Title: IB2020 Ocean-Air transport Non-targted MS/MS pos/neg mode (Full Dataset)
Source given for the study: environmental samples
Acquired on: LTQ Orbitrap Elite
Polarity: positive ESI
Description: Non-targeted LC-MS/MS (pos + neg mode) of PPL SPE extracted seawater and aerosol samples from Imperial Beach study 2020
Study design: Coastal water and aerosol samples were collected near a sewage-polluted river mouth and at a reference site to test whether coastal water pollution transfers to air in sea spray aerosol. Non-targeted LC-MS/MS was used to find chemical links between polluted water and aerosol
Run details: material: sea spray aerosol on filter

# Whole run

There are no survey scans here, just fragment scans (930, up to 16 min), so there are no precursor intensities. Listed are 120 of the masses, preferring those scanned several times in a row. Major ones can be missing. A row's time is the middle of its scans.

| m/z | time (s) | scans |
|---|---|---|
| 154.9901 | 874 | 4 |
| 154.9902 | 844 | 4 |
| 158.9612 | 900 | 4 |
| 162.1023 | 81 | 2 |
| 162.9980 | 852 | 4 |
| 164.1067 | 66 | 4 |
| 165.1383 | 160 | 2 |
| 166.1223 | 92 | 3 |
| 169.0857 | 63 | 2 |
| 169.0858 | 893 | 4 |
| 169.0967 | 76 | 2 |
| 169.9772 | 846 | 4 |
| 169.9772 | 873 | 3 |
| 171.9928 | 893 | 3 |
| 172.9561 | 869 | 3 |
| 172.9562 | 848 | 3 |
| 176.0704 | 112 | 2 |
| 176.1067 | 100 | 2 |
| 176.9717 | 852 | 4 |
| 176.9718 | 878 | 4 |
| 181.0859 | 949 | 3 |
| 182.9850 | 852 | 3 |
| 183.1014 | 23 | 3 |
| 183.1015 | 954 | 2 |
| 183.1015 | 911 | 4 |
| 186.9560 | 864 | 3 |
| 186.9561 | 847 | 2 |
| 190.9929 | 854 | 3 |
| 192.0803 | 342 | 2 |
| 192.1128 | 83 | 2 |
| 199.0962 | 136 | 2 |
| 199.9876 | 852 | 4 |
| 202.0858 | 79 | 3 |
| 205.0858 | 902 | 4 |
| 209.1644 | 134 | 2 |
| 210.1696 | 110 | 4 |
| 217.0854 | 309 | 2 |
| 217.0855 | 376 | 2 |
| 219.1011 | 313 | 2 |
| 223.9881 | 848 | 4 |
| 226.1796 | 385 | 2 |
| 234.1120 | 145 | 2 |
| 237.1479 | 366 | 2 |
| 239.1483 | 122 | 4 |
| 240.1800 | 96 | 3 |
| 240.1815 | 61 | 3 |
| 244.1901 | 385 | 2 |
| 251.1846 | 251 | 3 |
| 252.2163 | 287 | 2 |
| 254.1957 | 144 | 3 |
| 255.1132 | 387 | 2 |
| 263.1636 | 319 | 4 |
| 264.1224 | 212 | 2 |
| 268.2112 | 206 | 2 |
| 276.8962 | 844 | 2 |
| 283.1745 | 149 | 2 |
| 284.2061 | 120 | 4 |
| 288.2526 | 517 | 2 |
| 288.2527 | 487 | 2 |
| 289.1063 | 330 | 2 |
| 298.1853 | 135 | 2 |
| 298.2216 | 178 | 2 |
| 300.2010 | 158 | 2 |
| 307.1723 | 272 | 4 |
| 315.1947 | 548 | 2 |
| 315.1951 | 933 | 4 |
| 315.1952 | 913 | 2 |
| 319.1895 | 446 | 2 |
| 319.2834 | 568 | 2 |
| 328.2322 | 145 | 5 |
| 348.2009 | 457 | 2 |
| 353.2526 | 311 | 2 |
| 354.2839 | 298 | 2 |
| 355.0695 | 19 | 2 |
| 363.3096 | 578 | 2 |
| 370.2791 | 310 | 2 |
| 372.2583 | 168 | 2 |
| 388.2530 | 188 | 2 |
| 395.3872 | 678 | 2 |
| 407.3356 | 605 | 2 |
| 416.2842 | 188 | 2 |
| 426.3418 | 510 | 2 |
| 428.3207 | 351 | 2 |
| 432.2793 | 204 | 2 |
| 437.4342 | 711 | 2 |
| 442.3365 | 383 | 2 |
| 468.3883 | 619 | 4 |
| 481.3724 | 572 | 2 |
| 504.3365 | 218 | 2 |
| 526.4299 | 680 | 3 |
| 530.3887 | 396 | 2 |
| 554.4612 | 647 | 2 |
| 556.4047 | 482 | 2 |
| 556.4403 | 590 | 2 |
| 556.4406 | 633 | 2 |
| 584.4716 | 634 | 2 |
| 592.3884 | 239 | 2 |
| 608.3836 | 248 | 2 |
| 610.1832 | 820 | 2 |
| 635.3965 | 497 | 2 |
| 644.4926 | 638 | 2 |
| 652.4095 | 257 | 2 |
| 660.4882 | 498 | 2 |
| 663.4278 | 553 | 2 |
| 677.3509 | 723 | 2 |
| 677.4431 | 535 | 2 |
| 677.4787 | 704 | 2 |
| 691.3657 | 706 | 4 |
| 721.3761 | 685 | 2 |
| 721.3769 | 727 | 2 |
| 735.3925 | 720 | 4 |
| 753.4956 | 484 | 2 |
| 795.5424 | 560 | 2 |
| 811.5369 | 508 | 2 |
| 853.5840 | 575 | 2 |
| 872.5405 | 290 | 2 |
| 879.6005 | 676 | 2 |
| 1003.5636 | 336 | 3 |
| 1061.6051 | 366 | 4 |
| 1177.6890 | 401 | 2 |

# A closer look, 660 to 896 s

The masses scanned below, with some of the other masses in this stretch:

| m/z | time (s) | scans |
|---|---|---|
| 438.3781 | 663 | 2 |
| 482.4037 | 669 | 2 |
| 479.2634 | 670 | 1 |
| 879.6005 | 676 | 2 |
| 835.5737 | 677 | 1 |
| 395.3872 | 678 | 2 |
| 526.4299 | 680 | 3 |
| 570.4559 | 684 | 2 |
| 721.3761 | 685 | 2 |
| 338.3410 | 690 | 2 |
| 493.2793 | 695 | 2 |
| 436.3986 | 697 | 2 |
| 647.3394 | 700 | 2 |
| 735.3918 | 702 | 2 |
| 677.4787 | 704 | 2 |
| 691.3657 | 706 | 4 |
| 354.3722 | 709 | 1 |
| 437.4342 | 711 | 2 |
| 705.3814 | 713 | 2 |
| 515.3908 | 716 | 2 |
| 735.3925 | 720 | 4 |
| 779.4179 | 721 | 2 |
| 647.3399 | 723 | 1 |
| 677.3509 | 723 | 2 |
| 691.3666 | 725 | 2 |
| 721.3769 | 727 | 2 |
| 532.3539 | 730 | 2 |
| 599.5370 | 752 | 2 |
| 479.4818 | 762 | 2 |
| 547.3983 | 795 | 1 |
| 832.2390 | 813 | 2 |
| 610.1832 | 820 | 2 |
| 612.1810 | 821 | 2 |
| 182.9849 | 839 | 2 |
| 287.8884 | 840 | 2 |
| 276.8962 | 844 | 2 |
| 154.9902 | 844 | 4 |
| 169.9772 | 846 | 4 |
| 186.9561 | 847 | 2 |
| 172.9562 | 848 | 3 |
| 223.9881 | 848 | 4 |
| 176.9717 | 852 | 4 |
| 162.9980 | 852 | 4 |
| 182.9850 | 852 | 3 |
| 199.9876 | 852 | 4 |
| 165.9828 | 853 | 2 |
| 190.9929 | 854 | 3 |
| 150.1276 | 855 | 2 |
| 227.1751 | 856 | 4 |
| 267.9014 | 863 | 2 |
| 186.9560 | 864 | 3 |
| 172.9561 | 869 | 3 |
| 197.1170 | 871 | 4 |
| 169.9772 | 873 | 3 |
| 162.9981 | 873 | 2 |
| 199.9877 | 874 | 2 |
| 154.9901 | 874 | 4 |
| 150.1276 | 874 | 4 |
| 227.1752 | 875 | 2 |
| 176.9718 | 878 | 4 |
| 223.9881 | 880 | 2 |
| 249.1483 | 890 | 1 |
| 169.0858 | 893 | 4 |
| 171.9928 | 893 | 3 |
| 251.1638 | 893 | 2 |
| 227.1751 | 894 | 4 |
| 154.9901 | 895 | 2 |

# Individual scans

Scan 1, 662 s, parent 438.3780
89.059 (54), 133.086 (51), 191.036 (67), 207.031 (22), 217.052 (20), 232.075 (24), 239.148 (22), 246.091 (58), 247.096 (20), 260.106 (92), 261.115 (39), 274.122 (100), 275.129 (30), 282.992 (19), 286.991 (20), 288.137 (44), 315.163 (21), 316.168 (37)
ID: Tentative composition C23H52NO6+. This scan alone may not settle the call. Some main peaks are unassigned, so the spectrum may be mixed.

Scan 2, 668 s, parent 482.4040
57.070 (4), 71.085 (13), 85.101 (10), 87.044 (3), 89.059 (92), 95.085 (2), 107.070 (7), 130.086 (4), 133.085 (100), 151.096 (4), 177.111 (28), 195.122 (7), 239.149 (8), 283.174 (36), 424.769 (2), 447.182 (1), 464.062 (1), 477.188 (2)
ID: Likely formula C25H52O7 ([M+NH4]+, ion C25H56NO7+). Confidence 0.88. Likely class: Organooxygen compounds.
Possible structures for C25H52O7 [M+NH4]+ (probability): CCCCCCCCCCCCCOCCOCCOCCOCCOCCOCCO: 0.27; CCCCCCCCCCCC(C)OCCOCCOCCOCCOCCOCCO (in silico): 0.08; something else: 0.65
Fragment ions: 283.174 = C12H27O7+ (C13H29N lost); 195.122 = C8H19O5+; 151.096 = C6H15O4+; 107.070 = C4H11O3+; 85.101 = C6H13+; 71.085 = C5H11+

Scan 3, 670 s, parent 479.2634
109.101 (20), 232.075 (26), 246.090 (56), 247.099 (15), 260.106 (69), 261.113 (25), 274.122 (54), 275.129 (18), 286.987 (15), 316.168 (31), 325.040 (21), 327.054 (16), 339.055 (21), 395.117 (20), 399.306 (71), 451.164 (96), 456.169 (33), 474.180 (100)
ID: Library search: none. Formula: undetermined. Neutral losses: SO3 to 399.306. By mass alone: 109.101 C8H13+.

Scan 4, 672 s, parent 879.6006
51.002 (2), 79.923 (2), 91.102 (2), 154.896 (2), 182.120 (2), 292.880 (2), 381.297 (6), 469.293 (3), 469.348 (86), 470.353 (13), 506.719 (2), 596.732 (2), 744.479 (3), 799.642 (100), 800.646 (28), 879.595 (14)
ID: Tentative composition C44H88NaO15+. Another ion of the same compound would help confirm this. Some main peaks are unassigned, so the spectrum may be mixed.

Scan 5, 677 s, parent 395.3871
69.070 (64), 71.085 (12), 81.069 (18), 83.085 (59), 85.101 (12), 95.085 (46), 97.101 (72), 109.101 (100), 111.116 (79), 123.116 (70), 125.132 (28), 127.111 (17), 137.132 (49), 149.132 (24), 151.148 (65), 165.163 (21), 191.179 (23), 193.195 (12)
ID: Likely formula C26H50O2 ([M+H]+, ion C26H51O2+). Confidence 0.81.
Fragment ions: 193.195 = C14H25+; 191.179 = C14H23+; 165.163 = C12H21+; 151.148 = C11H19+; 149.132 = C11H17+; 137.132 = C10H17+; 127.111 = C8H15O+; 125.132 = C9H17+; 123.116 = C9H15+; 111.116 = C8H15+; 109.101 = C8H13+; 97.101 = C7H13+; 95.085 = C7H11+; 85.101 = C6H13+; 83.085 = C6H11+; 81.069 = C6H9+; 71.085 = C5H11+; 69.070 = C5H9+

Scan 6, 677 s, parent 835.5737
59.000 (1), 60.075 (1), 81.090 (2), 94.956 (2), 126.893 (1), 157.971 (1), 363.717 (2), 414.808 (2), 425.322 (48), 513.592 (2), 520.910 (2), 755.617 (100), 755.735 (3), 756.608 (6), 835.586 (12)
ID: Tentative composition C42H84NaO14+. Another ion of the same compound would help confirm this. Some main peaks are unassigned, so the spectrum may be mixed.

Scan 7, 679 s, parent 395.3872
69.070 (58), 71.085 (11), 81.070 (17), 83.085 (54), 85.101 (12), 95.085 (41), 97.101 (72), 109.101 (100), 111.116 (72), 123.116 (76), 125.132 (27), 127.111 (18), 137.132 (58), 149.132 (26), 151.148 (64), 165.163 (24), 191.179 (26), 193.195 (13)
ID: Likely formula C26H50O2 ([M+H]+, ion C26H51O2+). Confidence 0.80.
Fragment ions: 193.195 = C14H25+; 191.179 = C14H23+; 165.163 = C12H21+; 151.148 = C11H19+; 149.132 = C11H17+; 137.132 = C10H17+; 127.111 = C8H15O+; 125.132 = C9H17+; 123.116 = C9H15+; 111.116 = C8H15+; 109.101 = C8H13+; 97.101 = C7H13+; 95.085 = C7H11+; 85.101 = C6H13+; 83.085 = C6H11+; 81.070 = C6H9+; 71.085 = C5H11+; 69.070 = C5H9+

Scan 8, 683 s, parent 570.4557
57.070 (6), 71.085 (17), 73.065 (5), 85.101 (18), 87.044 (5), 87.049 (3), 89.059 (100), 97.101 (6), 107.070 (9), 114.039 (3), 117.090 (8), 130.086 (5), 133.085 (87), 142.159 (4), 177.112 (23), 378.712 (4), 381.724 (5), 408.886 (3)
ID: Likely formula C29H60O9 ([M+NH4]+, ion C29H64NO9+). Confidence 0.96. Likely class: Organooxygen compounds.
Possible structures for C29H60O9 [M+NH4]+ (probability): CCCCCCCCCCCCCOCCOCCOCCOCCOCCOCCOCCOCCO: 0.54; CC(C)CCCCCCCCCCOCCOCCOCCOCCOCCOCCOCCOCCO: 0.05; CCCCCCCCCCCC(C)OCCOCCOCCOCCOCCOCCOCCOCCO: 0.04; something else: 0.37
Fragment ions: 177.112 = C8H17O4+; 133.085 = C6H13O3+; 117.090 = C6H13O2+; 107.070 = C4H11O3+; 97.101 = C7H13+; 89.059 = C4H9O2+; 87.044 = C4H7O2+; 85.101 = C6H13+; 73.065 = C4H9O+; 71.085 = C5H11+; 57.070 = C4H9+

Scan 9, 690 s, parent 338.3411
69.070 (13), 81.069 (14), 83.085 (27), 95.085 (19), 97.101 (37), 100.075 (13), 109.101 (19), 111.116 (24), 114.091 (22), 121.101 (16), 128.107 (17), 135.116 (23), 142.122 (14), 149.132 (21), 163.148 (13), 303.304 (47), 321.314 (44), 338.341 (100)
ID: [M+H]+ of FA 22:1 amide, C22H43NO; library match, given at the level the spectrum supports.
Fragment ions: 338.341 = C22H44NO+ (precursor); 321.314 = C22H41O+ (NH3 lost); 303.304 = C22H39+ (H2O + NH3 lost); 163.148 = C12H19+; 149.132 = C11H17+; 142.122 = C8H16NO+ (C14H28 lost); 135.116 = C10H15+; 128.107 = C7H14NO+; 121.101 = C9H13+; 114.091 = C6H12NO+; 111.116 = C8H15+; 109.101 = C8H13+; 100.075 = C5H10NO+; 97.101 = C7H13+; 95.085 = C7H11+; 83.085 = C6H11+; 81.069 = C6H9+

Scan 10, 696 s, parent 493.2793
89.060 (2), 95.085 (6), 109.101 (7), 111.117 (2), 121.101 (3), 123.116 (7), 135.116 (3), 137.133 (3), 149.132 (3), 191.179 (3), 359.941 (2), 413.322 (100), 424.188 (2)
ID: Likely formula C22H46O8S ([M+Na]+, ion C22H46NaO8S+). Confidence 0.91.
Fragment ions: 413.322 = C22H46NaO5+ (SO3 lost); 123.116 = C9H15+; 109.101 = C8H13+; 95.085 = C7H11+

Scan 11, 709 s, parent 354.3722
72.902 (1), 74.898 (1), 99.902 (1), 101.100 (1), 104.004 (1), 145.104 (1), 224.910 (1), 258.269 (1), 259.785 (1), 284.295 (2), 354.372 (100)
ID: Tentative composition C23H48NO+.

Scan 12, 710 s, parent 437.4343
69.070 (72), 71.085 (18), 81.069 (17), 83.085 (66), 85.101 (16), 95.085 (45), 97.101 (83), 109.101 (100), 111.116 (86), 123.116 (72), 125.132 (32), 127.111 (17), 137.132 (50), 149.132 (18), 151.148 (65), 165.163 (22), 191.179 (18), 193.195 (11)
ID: Composition C29H57O2+; not identified further. Confidence 0.96.
Fragment ions: 193.195 = C14H25+; 191.179 = C14H23+; 165.163 = C12H21+; 151.148 = C11H19+; 149.132 = C11H17+; 137.132 = C10H17+; 127.111 = C8H15O+; 125.132 = C9H17+; 123.116 = C9H15+; 111.116 = C8H15+; 109.101 = C8H13+; 97.101 = C7H13+; 95.085 = C7H11+; 85.101 = C6H13+; 83.085 = C6H11+; 81.069 = C6H9+; 71.085 = C5H11+; 69.070 = C5H9+

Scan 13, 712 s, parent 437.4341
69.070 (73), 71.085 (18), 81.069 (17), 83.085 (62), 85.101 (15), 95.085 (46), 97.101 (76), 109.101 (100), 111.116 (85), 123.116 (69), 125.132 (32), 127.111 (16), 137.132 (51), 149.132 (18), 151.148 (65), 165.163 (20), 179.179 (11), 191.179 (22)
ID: Composition C29H57O2+; not identified further. Confidence 0.96.
Fragment ions: 191.179 = C14H23+; 179.179 = C13H23+; 165.163 = C12H21+; 151.148 = C11H19+; 149.132 = C11H17+; 137.132 = C10H17+; 127.111 = C8H15O+; 125.132 = C9H17+; 123.116 = C9H15+; 111.116 = C8H15+; 109.101 = C8H13+; 97.101 = C7H13+; 95.085 = C7H11+; 85.101 = C6H13+; 83.085 = C6H11+; 81.069 = C6H9+; 71.085 = C5H11+; 69.070 = C5H9+

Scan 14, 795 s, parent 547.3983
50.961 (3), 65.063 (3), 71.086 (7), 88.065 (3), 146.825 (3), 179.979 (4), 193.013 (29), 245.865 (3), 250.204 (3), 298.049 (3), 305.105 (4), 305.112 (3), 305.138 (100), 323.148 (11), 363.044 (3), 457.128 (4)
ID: Likely formula C33H54O6 ([M+H]+, ion C33H55O6+). Confidence 0.92. Likely class: Benzene and substituted derivatives. This scan alone may not settle the call.
Possible structures for C33H54O6 [M+H]+ (probability): trioctyl benzene-1,2,4-tricarboxylate, CCCCCCCCOC(=O)c1ccc(C(=O)OCCCCCCCC)c(C(=O)OCCCCCCCC)c1: 0.18; Tris(2-ethylhexyl)trimellitate, CCCCC(CC)COC(=O)c1ccc(C(=O)OCC(CC)CCCC)c(C(=O)OCC(CC)CCCC)c1: 0.14; tris(6-methylheptyl) benzene-1,2,4-tricarboxylate, CC(C)CCCCCOC(=O)c1ccc(C(=O)OCCCCCC(C)C)c(C(=O)OCCCCCC(C)C)c1: 0.04; something else: 0.64
Fragment ions: 323.148 = C17H23O6+; 305.138 = C17H21O5+; 193.013 = C9H5O5+; 71.086 = C5H11+

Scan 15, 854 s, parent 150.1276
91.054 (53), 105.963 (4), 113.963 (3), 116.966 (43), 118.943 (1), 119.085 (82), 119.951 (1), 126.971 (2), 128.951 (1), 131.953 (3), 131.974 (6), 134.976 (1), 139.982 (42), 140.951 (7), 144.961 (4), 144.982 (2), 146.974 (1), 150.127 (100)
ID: Composition C10H16N+; not identified further. Confidence 1.00. Likely class: Benzene and substituted derivatives.
Fragment ions: 150.127 = C10H16N+ (precursor); 119.085 = C9H11+ (CH5N lost); 91.054 = C7H7+ (C3H9N lost)

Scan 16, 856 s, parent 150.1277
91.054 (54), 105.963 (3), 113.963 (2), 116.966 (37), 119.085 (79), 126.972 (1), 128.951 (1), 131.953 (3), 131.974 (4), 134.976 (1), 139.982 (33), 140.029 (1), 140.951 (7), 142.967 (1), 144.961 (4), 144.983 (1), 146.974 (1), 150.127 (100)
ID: Composition C10H16N+; not identified further. Confidence 1.00.
Fragment ions: 150.127 = C10H16N+ (precursor); 119.085 = C9H11+ (CH5N lost); 91.054 = C7H7+ (C3H9N lost)

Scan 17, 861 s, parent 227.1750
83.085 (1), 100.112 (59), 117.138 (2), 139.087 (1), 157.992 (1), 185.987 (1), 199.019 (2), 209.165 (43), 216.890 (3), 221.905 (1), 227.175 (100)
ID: Composition C12H23N2O2+; not identified further. Confidence 1.00.
Fragment ions: 227.175 = C12H23N2O2+ (precursor); 209.165 = C12H21N2O+ (H2O lost); 100.112 = C6H14N+ (C6H9NO2 lost)

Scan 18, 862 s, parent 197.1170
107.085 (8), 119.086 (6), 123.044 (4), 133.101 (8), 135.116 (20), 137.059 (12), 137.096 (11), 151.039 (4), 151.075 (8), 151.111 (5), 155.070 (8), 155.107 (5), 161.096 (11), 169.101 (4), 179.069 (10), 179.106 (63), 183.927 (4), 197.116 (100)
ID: Formula C11H16O3, ion [M+H]+. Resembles Loliolide (CC1(C)CC(O)CC2(C)OC(=O)C=C12) but not peak for peak; possibly an isomer. Compound class: Benzofurans.
Fragment ions: 197.116 = C11H17O3+ (precursor); 179.106 = C11H15O2+ (H2O lost); 161.096 = C11H13O+ (2 H2O lost); 151.111 = C10H15O+ (CH2O2 lost); 151.075 = C9H11O2+ (C2H6O lost); 137.096 = C9H13O+ (C2H4O2 lost); 137.059 = C8H9O2+ (C3H8O lost); 135.116 = C10H15+ (CH2O3 lost); 133.101 = C10H13+ (CH2O2 + H2O lost); 123.044 = C7H7O2+ (C4H10O lost); 119.086 = C9H11+ (C2H6O3 lost); 107.085 = C8H11+ (C3H6O3 lost)

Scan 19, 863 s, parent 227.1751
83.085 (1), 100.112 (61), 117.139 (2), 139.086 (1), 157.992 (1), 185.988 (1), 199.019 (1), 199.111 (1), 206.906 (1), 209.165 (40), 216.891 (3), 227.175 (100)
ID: Composition C12H23N2O2+; not identified further. Confidence 1.00.
Fragment ions: 227.175 = C12H23N2O2+ (precursor); 209.165 = C12H21N2O+ (H2O lost); 100.112 = C6H14N+ (C6H9NO2 lost)

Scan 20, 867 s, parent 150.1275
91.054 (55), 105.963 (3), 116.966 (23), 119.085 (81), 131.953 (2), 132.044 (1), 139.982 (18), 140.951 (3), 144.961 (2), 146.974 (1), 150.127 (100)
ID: Composition C10H16N+; not identified further. Confidence 1.00. Likely class: Benzene and substituted derivatives.
Fragment ions: 150.127 = C10H16N+ (precursor); 119.085 = C9H11+ (CH5N lost); 91.054 = C7H7+ (C3H9N lost)

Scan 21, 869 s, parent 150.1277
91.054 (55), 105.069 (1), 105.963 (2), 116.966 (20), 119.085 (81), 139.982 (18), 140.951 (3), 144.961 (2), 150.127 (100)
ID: Composition C10H16N+; not identified further. Confidence 1.00. Likely class: Benzene and substituted derivatives.
Fragment ions: 150.127 = C10H16N+ (precursor); 119.085 = C9H11+ (CH5N lost); 91.054 = C7H7+ (C3H9N lost)

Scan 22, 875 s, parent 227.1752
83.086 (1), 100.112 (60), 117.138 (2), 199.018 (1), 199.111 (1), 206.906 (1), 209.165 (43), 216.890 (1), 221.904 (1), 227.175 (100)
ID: Composition C12H23N2O2+; not identified further. Confidence 1.00.
Fragment ions: 227.175 = C12H23N2O2+ (precursor); 209.165 = C12H21N2O+ (H2O lost); 100.112 = C6H14N+ (C6H9NO2 lost)

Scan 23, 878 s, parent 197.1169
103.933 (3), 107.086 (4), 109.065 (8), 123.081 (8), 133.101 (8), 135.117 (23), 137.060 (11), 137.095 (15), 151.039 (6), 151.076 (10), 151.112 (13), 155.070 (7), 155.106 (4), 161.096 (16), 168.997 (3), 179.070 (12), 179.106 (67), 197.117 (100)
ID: Level 3: C11H16O3 | [M+H]+ | Loliolide or isomer | CC1(C)CC(O)CC2(C)OC(=O)C=C12. Class: Benzofurans.
Fragment ions: 197.117 = C11H17O3+ (precursor); 179.106 = C11H15O2+ (H2O lost); 161.096 = C11H13O+ (2 H2O lost); 151.112 = C10H15O+ (CH2O2 lost); 151.076 = C9H11O2+ (C2H6O lost); 137.095 = C9H13O+ (C2H4O2 lost); 137.060 = C8H9O2+ (C3H8O lost); 135.117 = C10H15+ (CH2O3 lost); 133.101 = C10H13+ (CH2O2 + H2O lost); 123.081 = C8H11O+ (C3H6O2 lost); 109.065 = C7H9O+ (C4H8O2 lost); 107.086 = C8H11+ (C3H6O3 lost)

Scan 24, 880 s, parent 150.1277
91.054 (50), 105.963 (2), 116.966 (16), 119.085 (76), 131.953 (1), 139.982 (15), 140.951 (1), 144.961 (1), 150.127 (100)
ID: Composition C10H16N+; not identified further. Confidence 1.00. Likely class: Benzene and substituted derivatives.
Fragment ions: 150.127 = C10H16N+ (precursor); 119.085 = C9H11+ (CH5N lost); 91.054 = C7H7+ (C3H9N lost)

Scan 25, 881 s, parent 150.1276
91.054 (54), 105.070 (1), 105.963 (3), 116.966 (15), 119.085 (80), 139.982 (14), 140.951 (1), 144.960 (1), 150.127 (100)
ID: Composition C10H16N+; not identified further. Confidence 1.00. Likely class: Benzene and substituted derivatives.
Fragment ions: 150.127 = C10H16N+ (precursor); 119.085 = C9H11+ (CH5N lost); 91.054 = C7H7+ (C3H9N lost)

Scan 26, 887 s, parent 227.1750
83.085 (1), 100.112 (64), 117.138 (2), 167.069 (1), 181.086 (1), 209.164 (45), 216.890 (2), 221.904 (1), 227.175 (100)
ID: Composition C12H23N2O2+; not identified further. Confidence 1.00.
Fragment ions: 227.175 = C12H23N2O2+ (precursor); 209.164 = C12H21N2O+ (H2O lost); 100.112 = C6H14N+ (C6H9NO2 lost)

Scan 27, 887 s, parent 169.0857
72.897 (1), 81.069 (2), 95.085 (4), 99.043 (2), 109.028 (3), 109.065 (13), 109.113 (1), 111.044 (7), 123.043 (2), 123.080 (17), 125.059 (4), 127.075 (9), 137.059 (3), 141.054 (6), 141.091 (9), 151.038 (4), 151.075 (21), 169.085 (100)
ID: Likely formula C9H12O3 ([M+H]+, ion C9H13O3+). Confidence 0.83.
Possible structures for C9H12O3 [M+H]+ (probability): 3-methyl-2-(3-oxobutyl)-2H-furan-5-one, CC(=O)CCC1OC(=O)C=C1C: 0.11; 3,5-dimethyl-5-(2-oxopropyl)furan-2-one, CC(=O)CC1(C)C=C(C)C(=O)O1: 0.04; 8-oxaspiro[4.5]decane-7,9-dione, O=C1CC2(CCCC2)CC(=O)O1: 0.03; something else: 0.82
Fragment ions: 169.085 = C9H13O3+ (precursor); 151.075 = C9H11O2+ (H2O lost); 141.091 = C8H13O2+ (CO lost); 141.054 = C7H9O3+ (C2H4 lost); 137.059 = C8H9O2+ (CH4O lost); 127.075 = C7H11O2+ (C2H2O lost); 125.059 = C7H9O2+ (C2H4O lost); 123.080 = C8H11O+ (CH2O2 lost); 123.043 = C7H7O2+ (C2H6O lost); 111.044 = C6H7O2+ (C3H6O lost); 109.065 = C7H9O+ (C2H4O2 lost); 109.028 = C6H5O2+ (C3H8O lost); 99.043 = C5H7O2+ (C4H6O lost); 95.085 = C7H11+ (C2H2O3 lost); 81.069 = C6H9+ (C3H4O3 lost)

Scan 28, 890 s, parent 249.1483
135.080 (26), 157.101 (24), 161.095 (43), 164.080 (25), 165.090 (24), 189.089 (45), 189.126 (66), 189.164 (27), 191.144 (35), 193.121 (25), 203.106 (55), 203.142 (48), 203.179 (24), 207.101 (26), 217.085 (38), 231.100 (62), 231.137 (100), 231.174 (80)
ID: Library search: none. Formula: undetermined. Neutral losses: H2O to 231.137, CH2O2 to 203.142, C2H6O to 203.106, C2H4O2 to 189.126. By mass alone: 157.101 C12H13+, 135.080 C9H11O+.

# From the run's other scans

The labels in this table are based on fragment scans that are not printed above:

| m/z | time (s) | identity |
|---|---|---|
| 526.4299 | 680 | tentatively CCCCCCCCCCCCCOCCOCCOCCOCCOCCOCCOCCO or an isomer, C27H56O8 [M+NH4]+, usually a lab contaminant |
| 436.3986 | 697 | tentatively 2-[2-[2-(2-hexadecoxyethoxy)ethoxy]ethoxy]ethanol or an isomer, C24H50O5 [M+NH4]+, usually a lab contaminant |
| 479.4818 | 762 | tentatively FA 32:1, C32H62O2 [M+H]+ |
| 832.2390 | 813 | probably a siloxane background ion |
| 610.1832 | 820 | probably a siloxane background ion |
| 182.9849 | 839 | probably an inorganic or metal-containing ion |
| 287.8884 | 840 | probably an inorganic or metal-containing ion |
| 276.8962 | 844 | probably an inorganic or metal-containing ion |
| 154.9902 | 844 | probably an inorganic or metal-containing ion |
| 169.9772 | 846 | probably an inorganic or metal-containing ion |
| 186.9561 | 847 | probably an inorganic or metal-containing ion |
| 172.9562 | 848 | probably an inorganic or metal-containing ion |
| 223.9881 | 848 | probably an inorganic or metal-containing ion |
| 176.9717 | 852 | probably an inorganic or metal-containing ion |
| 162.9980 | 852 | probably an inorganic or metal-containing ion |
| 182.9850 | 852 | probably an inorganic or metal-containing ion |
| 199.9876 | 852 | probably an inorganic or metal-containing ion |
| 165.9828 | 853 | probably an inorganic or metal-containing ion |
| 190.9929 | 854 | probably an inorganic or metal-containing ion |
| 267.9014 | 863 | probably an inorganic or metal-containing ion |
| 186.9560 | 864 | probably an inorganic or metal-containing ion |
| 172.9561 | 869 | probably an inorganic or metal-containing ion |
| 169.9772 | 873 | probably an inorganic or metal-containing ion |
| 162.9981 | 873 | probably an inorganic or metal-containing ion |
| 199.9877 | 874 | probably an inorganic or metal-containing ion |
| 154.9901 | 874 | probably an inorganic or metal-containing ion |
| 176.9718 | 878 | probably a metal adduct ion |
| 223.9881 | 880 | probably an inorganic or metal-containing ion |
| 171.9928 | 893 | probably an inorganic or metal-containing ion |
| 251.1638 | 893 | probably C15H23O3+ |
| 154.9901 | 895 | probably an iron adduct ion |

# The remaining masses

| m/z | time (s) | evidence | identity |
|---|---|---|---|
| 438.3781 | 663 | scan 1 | tentatively C23H52NO6+ (the spectrum may be mixed) |
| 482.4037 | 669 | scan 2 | probably C25H52O7 [M+NH4]+ |
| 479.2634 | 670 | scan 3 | unknown |
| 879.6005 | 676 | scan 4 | tentatively C44H88NaO15+ (the spectrum may be mixed) |
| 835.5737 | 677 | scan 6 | tentatively C42H84NaO14+ (the spectrum may be mixed) |
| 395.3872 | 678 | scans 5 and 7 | probably C26H50O2 [M+H]+ |
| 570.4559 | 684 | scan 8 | probably C29H60O9 [M+NH4]+ |
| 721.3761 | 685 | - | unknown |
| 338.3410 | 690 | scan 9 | putatively FA 22:1 amide, C22H43NO [M+H]+, usually a lab contaminant |
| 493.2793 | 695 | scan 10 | probably C22H46O8S [M+Na]+ |
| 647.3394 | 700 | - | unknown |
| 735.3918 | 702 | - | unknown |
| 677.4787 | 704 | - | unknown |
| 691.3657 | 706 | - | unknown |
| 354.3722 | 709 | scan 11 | tentatively C23H48NO+ |
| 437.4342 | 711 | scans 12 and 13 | C29H57O2+ |
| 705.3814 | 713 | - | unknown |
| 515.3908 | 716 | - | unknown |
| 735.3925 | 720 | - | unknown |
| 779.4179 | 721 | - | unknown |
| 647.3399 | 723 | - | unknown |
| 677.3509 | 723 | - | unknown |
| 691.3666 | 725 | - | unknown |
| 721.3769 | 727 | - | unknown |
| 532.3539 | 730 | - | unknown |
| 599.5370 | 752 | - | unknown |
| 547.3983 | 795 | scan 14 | probably C33H54O6 [M+H]+ |
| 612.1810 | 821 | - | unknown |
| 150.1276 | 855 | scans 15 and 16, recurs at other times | C10H16N+ (perhaps background, or a peak's tail) |
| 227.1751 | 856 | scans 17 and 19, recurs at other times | C12H23N2O2+ (perhaps background, or a peak's tail) |
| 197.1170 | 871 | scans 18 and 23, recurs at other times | tentatively Loliolide or an isomer, C11H16O3 [M+H]+ (perhaps background, or a peak's tail) |
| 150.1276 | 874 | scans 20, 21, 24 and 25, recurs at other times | C10H16N+ (perhaps background, or a peak's tail) |
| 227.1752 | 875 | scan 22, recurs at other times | C12H23N2O2+ (perhaps background, or a peak's tail) |
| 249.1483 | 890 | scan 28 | unknown |
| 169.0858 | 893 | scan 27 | probably C9H12O3 [M+H]+ |
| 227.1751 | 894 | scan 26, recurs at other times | C12H23N2O2+ (perhaps background, or a peak's tail) |